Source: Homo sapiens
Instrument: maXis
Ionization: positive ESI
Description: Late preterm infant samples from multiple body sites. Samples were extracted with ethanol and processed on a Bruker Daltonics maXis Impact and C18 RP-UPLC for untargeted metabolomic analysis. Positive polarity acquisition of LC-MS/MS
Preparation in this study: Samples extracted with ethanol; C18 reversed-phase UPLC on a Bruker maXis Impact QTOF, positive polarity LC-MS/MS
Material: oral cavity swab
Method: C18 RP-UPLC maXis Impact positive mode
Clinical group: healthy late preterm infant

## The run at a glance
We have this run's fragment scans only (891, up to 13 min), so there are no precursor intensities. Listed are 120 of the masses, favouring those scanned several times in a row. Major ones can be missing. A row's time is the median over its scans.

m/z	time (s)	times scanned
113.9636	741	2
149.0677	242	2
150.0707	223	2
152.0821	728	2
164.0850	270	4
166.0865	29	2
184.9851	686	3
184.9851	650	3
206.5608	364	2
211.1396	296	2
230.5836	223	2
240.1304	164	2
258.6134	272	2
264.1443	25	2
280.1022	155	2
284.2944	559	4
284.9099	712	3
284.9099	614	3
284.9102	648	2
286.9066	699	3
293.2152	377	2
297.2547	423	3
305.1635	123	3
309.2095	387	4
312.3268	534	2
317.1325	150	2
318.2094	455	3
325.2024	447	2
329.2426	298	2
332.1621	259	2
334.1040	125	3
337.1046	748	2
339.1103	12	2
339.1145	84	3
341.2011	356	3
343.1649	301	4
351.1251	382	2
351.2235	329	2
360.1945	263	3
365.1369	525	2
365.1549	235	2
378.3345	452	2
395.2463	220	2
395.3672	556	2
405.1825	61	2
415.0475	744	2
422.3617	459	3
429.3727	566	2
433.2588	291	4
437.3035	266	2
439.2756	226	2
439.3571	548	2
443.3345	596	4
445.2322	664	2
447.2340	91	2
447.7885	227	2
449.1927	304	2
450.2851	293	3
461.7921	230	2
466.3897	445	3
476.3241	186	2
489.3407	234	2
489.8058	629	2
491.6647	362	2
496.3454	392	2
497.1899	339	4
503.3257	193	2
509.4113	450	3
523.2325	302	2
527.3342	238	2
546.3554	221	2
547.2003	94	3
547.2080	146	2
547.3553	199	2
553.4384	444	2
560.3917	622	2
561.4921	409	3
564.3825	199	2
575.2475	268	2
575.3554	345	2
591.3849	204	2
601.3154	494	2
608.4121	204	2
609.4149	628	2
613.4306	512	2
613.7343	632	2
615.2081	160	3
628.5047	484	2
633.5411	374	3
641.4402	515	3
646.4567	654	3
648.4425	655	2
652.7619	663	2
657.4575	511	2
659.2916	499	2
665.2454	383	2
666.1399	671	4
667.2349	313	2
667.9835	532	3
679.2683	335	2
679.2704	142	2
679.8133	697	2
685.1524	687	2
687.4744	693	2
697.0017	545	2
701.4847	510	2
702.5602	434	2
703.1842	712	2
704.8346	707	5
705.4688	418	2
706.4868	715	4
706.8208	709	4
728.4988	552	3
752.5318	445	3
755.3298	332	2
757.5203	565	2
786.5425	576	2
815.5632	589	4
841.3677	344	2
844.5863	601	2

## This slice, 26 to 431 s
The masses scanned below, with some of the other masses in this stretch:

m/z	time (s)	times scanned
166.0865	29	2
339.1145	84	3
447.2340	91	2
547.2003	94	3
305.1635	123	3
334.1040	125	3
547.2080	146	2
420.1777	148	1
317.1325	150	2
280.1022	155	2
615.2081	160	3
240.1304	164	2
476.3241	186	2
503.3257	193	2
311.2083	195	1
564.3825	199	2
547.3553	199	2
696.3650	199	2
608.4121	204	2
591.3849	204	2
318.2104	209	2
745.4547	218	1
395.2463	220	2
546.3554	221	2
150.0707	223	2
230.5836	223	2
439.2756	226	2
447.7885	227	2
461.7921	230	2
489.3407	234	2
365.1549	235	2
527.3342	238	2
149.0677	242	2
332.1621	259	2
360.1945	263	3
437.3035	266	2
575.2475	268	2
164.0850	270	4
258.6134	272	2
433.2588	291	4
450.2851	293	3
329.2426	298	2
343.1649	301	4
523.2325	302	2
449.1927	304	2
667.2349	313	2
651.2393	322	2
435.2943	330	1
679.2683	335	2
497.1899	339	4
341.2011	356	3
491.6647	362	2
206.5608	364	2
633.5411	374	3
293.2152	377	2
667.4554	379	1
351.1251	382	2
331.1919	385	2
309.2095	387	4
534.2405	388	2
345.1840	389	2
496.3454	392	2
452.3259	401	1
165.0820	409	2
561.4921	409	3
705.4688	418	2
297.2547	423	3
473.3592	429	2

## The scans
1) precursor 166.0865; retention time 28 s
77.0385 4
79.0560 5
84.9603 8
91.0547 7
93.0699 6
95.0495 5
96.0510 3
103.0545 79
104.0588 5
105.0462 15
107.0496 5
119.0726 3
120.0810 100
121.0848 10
C9H11NO2, seen as [M+H]+. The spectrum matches Phenylalanine, NC(Cc1ccccc1)C(=O)O (MSI level 2).
Peaks:
120.0810 = C8H10N+ phenylalanine immonium
107.0496 = C7H7O+ loss of C2H5NO
103.0545 = C8H7+ loss of CH5NO2
95.0495 = C6H7O+ loss of C3H5NO
93.0699 = C7H9+ (*Cc1ccccc1)
91.0547 = C7H7+ benzyl/tropylium
79.0560 = C6H7+ (*c1ccccc1)

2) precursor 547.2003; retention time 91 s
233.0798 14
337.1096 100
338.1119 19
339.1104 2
Candidate ion formulas, none certain: C32H32KN2O4+ 0.17.

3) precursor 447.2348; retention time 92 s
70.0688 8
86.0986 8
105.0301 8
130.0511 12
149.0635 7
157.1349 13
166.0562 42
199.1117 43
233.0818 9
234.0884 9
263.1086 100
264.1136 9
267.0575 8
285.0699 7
Probably not a sample metabolite as such: magnesium adduct ion, MgC15H36N4O8Na+. Confidence 0.65.

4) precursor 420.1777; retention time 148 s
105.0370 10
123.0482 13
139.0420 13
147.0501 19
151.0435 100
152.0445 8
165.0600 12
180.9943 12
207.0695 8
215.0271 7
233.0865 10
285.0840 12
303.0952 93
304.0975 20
Candidate ion formulas, none certain: C21H24F2N3O4+ 0.89. If right, neutral C21H23F2N3O4, [M+H]+.

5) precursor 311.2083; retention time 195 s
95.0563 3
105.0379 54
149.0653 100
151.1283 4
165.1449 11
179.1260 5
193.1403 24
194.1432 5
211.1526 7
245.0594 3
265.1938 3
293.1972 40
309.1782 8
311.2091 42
Composition C15H27N4O3+; not identified further. Another ion of the same compound would help confirm this. Confidence 0.92.
Peaks:
311.2091 = precursor
293.1972 = C15H25N4O2+ loss of H2O

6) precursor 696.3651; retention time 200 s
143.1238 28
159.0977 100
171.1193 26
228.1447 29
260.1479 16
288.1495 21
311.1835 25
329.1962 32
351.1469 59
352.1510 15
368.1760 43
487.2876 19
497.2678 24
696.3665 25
Level 4: C40H44F3N7O | [M+H]+.
Peaks:
696.3665 = precursor
368.1760 = C24H22N3O+
329.1962 = C16H24F3N4+
260.1479 = C16H19FNO+
228.1447 = C7H17F3N5+
171.1193 = C10H16FO+
143.1238 = C9H16F+

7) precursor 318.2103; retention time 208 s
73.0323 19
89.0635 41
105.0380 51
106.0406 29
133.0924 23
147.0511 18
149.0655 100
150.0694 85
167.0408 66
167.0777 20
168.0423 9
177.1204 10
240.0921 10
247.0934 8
Composition C19H28NO3+; not identified further. Some main peaks are unassigned, so the spectrum may be mixed.

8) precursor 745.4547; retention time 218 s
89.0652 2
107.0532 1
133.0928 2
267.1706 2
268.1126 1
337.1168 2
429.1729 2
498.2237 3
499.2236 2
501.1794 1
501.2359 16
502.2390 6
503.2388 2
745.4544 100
Best formula C45H54F2N8 as [M+H]+; not identified further.
Peaks:
745.4544 = precursor
499.2236 = C36H29F2+
498.2237 = C28H26F2N7+
429.1729 = C30H22FN2+
267.1706 = C12H20FN6+

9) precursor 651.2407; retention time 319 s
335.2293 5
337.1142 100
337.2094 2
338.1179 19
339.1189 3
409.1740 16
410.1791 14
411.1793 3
Best ion formula, uncertain: C34H36N4NaO8+. Confidence 0.64.

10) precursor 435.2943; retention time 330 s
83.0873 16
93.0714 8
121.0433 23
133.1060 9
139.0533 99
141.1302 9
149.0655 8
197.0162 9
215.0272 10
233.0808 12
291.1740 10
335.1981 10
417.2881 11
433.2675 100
By mass alone: 93.0714 C7H9+, 83.0873 C6H11+.

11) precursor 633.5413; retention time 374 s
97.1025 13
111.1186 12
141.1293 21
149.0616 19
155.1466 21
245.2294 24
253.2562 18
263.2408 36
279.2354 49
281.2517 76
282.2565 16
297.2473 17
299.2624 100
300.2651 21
By mass alone: 141.1293 C9H17O+, 111.1186 C8H15+, 97.1025 C7H13+.

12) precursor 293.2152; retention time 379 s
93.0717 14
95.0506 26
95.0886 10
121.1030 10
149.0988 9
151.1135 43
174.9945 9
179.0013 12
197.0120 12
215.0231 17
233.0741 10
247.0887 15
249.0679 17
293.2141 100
Best ion formula, uncertain: C18H29O3+. A better scan would help confirm this.

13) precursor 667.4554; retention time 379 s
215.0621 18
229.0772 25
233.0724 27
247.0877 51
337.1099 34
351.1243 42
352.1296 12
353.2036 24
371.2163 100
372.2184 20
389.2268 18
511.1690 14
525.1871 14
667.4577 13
Candidate ion formulas, none certain: C34H68O10P+ 0.74. If right, neutral C34H67O10P, [M+H]+. Under C34H68O10P+: assigned product ions: 389.2268 C16H38O8P+, 371.2163 C16H36O7P+.

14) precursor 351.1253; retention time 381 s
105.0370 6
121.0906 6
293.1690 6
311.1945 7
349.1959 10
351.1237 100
Best ion formula, uncertain: C21H19O5+. A better scan would help confirm this.

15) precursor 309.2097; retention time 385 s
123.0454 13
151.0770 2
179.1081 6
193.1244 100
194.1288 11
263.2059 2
C18H29O4+; most likely C18H28O4 as [M+H]+. No structure assigned. Confidence 0.82.
Peaks:
193.1244 = C12H17O2+ loss of C6H12O2
179.1081 = C11H15O2+ loss of C7H14O2
123.0454 = C7H7O2+ loss of C11H22O2

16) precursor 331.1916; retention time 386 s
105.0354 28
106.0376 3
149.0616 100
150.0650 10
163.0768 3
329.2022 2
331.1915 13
Appears at about the same time as scan 15, and the two masses fit one molecule, C18H28O4, as [M+H]+ there and [M+Na]+ here. [M+Na]+ of C18H28O4; best candidate, uncertain: 2-(2-heptoxyethoxy)ethyl benzoate, CCCCCCCOCCOCCOC(=O)c1ccccc1. Confidence 0.58.
Peaks:
331.1915 = precursor
149.0616 = C9H9O2+ loss of C9H19NaO2
105.0354 = C7H5O+
Ranked candidates for C18H28O4 [M+Na]+:
2-(2-heptoxyethoxy)ethyl benzoate, CCCCCCCOCCOCCOC(=O)c1ccccc1 58%
something else 42%

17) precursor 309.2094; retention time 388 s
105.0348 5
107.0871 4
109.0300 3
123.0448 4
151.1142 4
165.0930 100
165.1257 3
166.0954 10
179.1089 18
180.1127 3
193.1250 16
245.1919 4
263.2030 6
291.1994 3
Elutes with scan 16, and together they fit one molecule, C18H28O4, as [M+Na]+ there and [M+H]+ here. That would make the ion C18H29O4+.
Peaks:
263.2030 = C17H27O2+ loss of CH2O2
193.1250 = C12H17O2+ loss of C6H12O2
179.1089 = C11H15O2+ loss of C7H14O2
165.0930 = C10H13O2+ loss of C8H16O2
123.0448 = C7H7O2+ loss of C11H22O2
105.0348 = C7H5O+

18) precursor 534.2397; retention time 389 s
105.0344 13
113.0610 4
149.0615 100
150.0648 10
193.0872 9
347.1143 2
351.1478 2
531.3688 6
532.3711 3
C27H36NO10+; most likely C27H32O10 as [M+NH4]+. No structure assigned. Confidence 0.79. Class: Benzene and substituted derivatives. A better scan would help confirm this.
Peaks:
193.0872 = C11H13O3+
149.0615 = C9H9O2+
113.0610 = C6H9O2+
105.0344 = C7H5O+
Ranked candidates for C27H32O10 [M+NH4]+:
O=C(CCCC(=O)OCCOCCOC(=O)c1ccccc1)OCCOCCOC(=O)c1ccccc1 (in silico) 12%
something else 88%

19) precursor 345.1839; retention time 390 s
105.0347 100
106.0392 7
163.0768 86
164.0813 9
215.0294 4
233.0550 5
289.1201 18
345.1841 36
Best ion formula, uncertain: C15H31NaO5P+. Confidence 0.72. Class: Organic phosphonic acids and derivatives. A better scan would help confirm this.
Peaks:
345.1841 = precursor
289.1201 = C11H23NaO5P+ loss of C4H8
233.0550 = C7H15NaO5P+ loss of C8H16
163.0768 = C10H11O2+
105.0347 = C7H5O+
Ranked candidates for C15H31O5P [M+Na]+:
butyl 3-dibutoxyphosphorylpropanoate, CCCCOC(=O)CCP(=O)(OCCCC)OCCCC 29%
butyl 2-dibutoxyphosphorylpropanoate, CCCCOC(=O)C(C)P(=O)(OCCCC)OCCCC 4%
something else 67%

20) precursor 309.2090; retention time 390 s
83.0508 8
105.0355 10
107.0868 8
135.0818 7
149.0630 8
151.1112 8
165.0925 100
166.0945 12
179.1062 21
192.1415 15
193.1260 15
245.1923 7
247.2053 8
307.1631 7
Comes out with scan 16, and together they fit one molecule, C18H28O4, as [M+Na]+ there and [M+H]+ here. The ion is then C18H29O4+.
Peaks:
247.2053 = C17H27O+ loss of CH2O3
245.1923 = C17H25O+ loss of CH2O2 + H2O
179.1062 = C11H15O2+ loss of C7H14O2
165.0925 = C10H13O2+ loss of C8H16O2
151.1112 = C10H15O+ loss of C8H14O3
135.0818 = C9H11O+ loss of C9H18O3
107.0868 = C8H11+
105.0355 = C7H5O+
83.0508 = C5H7O+

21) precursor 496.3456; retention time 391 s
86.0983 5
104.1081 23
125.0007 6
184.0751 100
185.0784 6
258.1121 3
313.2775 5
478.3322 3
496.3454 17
Composition C24H51NO7P+; not identified further. Confidence 0.99.
Peaks:
496.3454 = precursor
125.0007 = C2H6O4P+
104.1081 = C5H14NO+
86.0983 = C5H12N+

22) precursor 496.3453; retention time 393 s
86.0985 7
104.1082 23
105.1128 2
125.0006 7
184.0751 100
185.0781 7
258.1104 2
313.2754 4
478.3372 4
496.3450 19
Composition C24H51NO7P+; not identified further. Confidence 0.99. Class: Glycerophospholipids.
Peaks:
496.3450 = precursor
125.0006 = C2H6O4P+
104.1082 = C5H14NO+
86.0985 = C5H12N+

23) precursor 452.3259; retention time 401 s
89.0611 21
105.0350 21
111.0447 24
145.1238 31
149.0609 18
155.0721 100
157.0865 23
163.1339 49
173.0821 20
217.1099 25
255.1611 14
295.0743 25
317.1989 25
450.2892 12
Composition C22H46NO8+; not identified further. Confidence 1.00.
Peaks:
173.0821 = C8H13O4+
163.1339 = C8H19O3+
157.0865 = C8H13O3+
155.0721 = C8H11O3+
149.0609 = C9H9O2+
145.1238 = C8H17O2+
111.0447 = C6H7O2+
105.0350 = C7H5O+
89.0611 = C4H9O2+

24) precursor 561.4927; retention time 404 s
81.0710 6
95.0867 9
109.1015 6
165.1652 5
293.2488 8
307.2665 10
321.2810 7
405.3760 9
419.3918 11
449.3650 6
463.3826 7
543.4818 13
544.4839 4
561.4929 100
Composition C36H65O4+; not identified further. Confidence 1.00. Class: Fatty Acyls.
Peaks:
561.4929 = precursor
543.4818 = C36H63O3+ loss of H2O
463.3826 = C29H51O4+ loss of C7H14
449.3650 = C28H49O4+ loss of C8H16
419.3918 = C28H51O2+ loss of C8H14O2
405.3760 = C27H49O2+ loss of C9H16O2
321.2810 = C21H37O2+
307.2665 = C20H35O2+
293.2488 = C19H33O2+
165.1652 = C12H21+
109.1015 = C8H13+
95.0867 = C7H11+
81.0710 = C6H9+

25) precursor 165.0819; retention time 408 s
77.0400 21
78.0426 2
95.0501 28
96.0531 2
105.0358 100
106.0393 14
Best ion formula, uncertain: C10H11O2+. What was isolated is the M+2 isotope of that ion.

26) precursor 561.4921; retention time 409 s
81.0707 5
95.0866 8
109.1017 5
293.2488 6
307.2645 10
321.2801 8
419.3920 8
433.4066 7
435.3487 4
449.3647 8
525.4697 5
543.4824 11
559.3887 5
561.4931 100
Composition C36H65O4+; not identified further. Confidence 1.00. Class: Fatty Acyls.
Peaks:
561.4931 = precursor
543.4824 = C36H63O3+ loss of H2O
525.4697 = C36H61O2+ loss of 2 H2O
449.3647 = C28H49O4+ loss of C8H16
435.3487 = C27H47O4+ loss of C9H18
433.4066 = C29H53O2+ loss of C7H12O2
419.3920 = C28H51O2+ loss of C8H14O2
321.2801 = C21H37O2+
307.2645 = C20H35O2+
293.2488 = C19H33O2+
109.1017 = C8H13+
95.0866 = C7H11+
81.0707 = C6H9+

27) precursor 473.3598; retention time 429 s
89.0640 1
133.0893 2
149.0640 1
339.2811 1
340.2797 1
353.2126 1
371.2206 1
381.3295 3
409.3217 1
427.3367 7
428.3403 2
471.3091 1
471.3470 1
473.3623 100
Best ion formula, uncertain: C30H49O4+. A better scan would help confirm this.

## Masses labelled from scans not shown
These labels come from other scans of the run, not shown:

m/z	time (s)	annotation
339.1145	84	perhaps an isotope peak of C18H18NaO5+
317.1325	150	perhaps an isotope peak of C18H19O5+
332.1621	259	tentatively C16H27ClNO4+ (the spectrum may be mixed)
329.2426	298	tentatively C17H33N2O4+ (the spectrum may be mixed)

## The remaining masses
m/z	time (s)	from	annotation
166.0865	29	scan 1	putatively Phenylalanine, C9H11NO2 [M+H]+
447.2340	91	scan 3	probably a magnesium adduct ion
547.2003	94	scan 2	unknown
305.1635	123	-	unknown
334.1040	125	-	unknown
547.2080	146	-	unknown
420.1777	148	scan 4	unknown
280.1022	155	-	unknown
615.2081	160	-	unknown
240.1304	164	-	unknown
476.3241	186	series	probably a PEG-type polymer or detergent, one of a series 44.026 Da apart in neutral mass
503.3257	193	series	probably a PEG-type polymer or detergent, one of a series 44.026 Da apart in neutral mass
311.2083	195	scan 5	probably C15H27N4O3+
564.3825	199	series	probably a PEG-type polymer or detergent, one of a series 44.026 Da apart in neutral mass
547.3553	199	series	probably a PEG-type polymer or detergent, one of a series 44.026 Da apart in neutral mass
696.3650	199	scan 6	probably C40H44F3N7O [M+H]+
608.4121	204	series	probably a PEG-type polymer or detergent, one of a series 44.026 Da apart in neutral mass
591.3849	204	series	probably a PEG-type polymer or detergent, one of a series 44.026 Da apart in neutral mass
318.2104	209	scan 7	probably C19H28NO3+ (the spectrum may be mixed), in a PEG-type series, so probably a contaminant
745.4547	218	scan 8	probably C45H54F2N8 [M+H]+
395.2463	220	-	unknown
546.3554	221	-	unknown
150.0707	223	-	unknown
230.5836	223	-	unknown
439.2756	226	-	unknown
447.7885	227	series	probably a PEG-type polymer or detergent, one of a series 44.026 Da apart in neutral mass
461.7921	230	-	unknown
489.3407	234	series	probably a PEG-type polymer or detergent, one of a series 44.026 Da apart in neutral mass
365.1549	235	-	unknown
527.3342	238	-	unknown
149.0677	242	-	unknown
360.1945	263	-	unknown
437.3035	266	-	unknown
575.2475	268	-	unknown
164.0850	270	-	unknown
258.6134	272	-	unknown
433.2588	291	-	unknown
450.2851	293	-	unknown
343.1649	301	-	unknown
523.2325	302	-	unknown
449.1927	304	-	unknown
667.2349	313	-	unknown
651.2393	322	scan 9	tentatively C34H36N4NaO8+
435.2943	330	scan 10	unknown
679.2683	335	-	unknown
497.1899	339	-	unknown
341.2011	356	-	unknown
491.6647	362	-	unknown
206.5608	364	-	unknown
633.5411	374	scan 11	unknown
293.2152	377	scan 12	tentatively C18H29O3+
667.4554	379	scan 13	unknown
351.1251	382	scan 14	tentatively C21H19O5+
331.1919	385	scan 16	tentatively 2-(2-heptoxyethoxy)ethyl benzoate, C18H28O4 [M+Na]+, usually a lab contaminant
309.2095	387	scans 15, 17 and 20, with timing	probably [M+H]+ of the molecule that gives 331.1919 (tentatively 2-(2-heptoxyethoxy)ethyl benzoate), usually a lab contaminant
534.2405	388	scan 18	probably C27H32O10 [M+NH4]+
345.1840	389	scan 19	tentatively C15H31NaO5P+
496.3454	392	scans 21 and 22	C24H51NO7P+
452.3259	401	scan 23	C22H46NO8+
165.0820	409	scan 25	perhaps an isotope peak of C10H11O2+
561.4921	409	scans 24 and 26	C36H65O4+
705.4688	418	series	probably a PEG-type polymer or detergent, one of a series 44.026 Da apart in neutral mass
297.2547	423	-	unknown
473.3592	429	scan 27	tentatively C30H49O4+

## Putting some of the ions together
- At 385 s, 2 masses probably come from one molecule, tentatively 2-(2-heptoxyethoxy)ethyl benzoate (C18H28O4), usually a lab contaminant: 331.1919 [M+Na]+ and 309.2095 [M+H]+.